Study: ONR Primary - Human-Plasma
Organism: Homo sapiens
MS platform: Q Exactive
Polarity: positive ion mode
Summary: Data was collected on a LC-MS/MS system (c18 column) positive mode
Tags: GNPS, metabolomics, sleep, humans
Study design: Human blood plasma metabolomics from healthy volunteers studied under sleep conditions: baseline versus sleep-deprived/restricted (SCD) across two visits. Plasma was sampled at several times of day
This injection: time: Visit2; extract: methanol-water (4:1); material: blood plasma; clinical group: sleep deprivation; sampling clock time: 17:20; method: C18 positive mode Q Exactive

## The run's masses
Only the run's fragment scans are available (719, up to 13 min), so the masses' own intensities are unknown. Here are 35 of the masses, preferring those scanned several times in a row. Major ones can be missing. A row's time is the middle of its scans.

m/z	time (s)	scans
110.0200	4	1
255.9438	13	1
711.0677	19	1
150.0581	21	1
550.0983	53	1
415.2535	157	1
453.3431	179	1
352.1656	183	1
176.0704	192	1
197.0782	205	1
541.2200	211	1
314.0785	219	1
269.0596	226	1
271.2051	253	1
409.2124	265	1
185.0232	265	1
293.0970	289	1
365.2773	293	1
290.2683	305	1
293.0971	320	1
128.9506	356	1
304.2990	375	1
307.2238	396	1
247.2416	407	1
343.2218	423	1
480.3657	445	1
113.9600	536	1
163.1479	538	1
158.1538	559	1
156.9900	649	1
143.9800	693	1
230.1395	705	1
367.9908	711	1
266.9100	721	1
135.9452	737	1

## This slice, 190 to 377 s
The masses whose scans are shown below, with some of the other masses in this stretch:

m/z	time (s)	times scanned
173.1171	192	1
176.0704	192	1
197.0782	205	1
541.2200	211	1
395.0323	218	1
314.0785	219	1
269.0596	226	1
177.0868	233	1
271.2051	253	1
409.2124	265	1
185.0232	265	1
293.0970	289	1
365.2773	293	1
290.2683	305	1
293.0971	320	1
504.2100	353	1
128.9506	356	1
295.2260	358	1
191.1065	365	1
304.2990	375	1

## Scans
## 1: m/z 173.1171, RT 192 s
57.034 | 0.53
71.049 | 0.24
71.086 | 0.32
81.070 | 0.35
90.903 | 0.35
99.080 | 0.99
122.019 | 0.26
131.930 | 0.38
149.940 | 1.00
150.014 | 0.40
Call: Best ion formula, uncertain: C9H17O3+.
Peak formulas, by exact mass: 57.034 C3H5O+; 71.049 C4H7O+; 71.086 C5H11+; 81.070 C6H9+ loss of C3H8O3; 99.080 C6H11O+ loss of C3H6O2
Possible structures for C9H18O4 [M+H-H2O]+ (probability): [(2R)-2,3-dihydroxypropyl] hexanoate, CCCCCC(=O)OCC(O)CO (27%); 3,3-dihydroxypropyl hexanoate, CCCCCC(=O)OCCC(O)O (17%); something else (56%)

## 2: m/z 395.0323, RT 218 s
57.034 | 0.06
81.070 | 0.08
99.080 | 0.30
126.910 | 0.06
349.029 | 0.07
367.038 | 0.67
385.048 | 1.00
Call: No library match. No confident formula. Precursor loses CO to 367.038. Small ions: 99.080 C6H11O+.

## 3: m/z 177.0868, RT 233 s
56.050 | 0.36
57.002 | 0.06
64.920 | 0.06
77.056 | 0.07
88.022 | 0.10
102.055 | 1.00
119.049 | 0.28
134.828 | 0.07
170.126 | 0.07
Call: Tentatively Ethylenediaminediacetic acid, O=C(O)CNCCNCC(=O)O (C6H12N2O4, [M+H]+). This spectrum alone may not be enough to confirm it.
Peak formulas, by exact mass: 56.050 C3H6N+; 102.055 C4H8NO2+ loss of C2H5NO2
Possible structures for C6H12N2O4 [M+H]+ (probability): Ethylenediaminediacetic acid, O=C(O)CNCCNCC(=O)O (56%); something else (44%)

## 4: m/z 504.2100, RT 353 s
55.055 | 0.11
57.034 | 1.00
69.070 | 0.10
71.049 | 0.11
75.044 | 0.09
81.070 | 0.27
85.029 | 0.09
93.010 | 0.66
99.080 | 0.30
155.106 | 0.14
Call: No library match. No confident formula. Small ions: 155.106 C9H15O2+, 99.080 C6H11O+, 81.070 C6H9+, 75.044 C3H7O2+, 71.049 C4H7O+, 69.070 C5H9+, 55.055 C4H7+.

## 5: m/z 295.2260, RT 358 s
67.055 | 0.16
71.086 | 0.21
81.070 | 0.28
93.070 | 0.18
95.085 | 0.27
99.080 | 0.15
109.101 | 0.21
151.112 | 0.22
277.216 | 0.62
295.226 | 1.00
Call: Composition C18H31O3+; not identified further.
Peak formulas, by exact mass: 67.055 C5H7+; 71.086 C5H11+; 81.070 C6H9+; 93.070 C7H9+; 95.085 C7H11+; 99.080 C6H11O+; 109.101 C8H13+; 151.112 C10H15O+; 277.216 C18H29O2+ loss of H2O; 295.226 C18H31O3+ (precursor)

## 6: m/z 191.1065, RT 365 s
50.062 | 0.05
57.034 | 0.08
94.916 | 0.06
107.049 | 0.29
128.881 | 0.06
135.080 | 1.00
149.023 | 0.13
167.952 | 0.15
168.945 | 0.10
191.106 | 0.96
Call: Composition C12H15O2+; not identified further.
Peak formulas, by exact mass: 57.034 C3H5O+; 107.049 C7H7O+ loss of C5H8O; 135.080 C9H11O+ loss of C3H4O; 191.106 C12H15O2+ (precursor)

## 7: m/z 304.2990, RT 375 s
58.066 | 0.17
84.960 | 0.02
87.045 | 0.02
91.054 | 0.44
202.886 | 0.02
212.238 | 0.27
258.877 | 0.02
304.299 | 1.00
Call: Benzododecinium, CCCCCCCCCCCC[N+](C)(C)Cc1ccccc1 or a close isomer (C21H38N, [M]+). Class: Benzene and substituted derivatives.
Peak formulas, by exact mass: 58.066 C3H8N+; 91.054 C7H7+; 212.238 C14H30N+ loss of C7H8; 304.299 C21H38N+ (precursor)

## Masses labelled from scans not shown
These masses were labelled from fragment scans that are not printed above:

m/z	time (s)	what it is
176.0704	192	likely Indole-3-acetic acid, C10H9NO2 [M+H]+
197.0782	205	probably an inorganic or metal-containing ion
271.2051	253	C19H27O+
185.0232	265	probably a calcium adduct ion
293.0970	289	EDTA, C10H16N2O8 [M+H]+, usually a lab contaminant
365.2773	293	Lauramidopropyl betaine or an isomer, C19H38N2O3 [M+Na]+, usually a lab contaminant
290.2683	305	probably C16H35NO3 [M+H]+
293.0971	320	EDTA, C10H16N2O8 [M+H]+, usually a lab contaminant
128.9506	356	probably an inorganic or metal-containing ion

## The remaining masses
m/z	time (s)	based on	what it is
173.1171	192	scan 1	tentatively C9H17O3+
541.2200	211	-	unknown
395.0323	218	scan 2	unknown
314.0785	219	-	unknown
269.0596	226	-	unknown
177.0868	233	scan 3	tentatively Ethylenediaminediacetic acid, C6H12N2O4 [M+H]+
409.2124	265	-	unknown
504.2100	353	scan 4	unknown
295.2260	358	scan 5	C18H31O3+
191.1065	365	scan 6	C12H15O2+
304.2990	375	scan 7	Benzododecinium or an isomer, C21H38N [M]+, usually a lab contaminant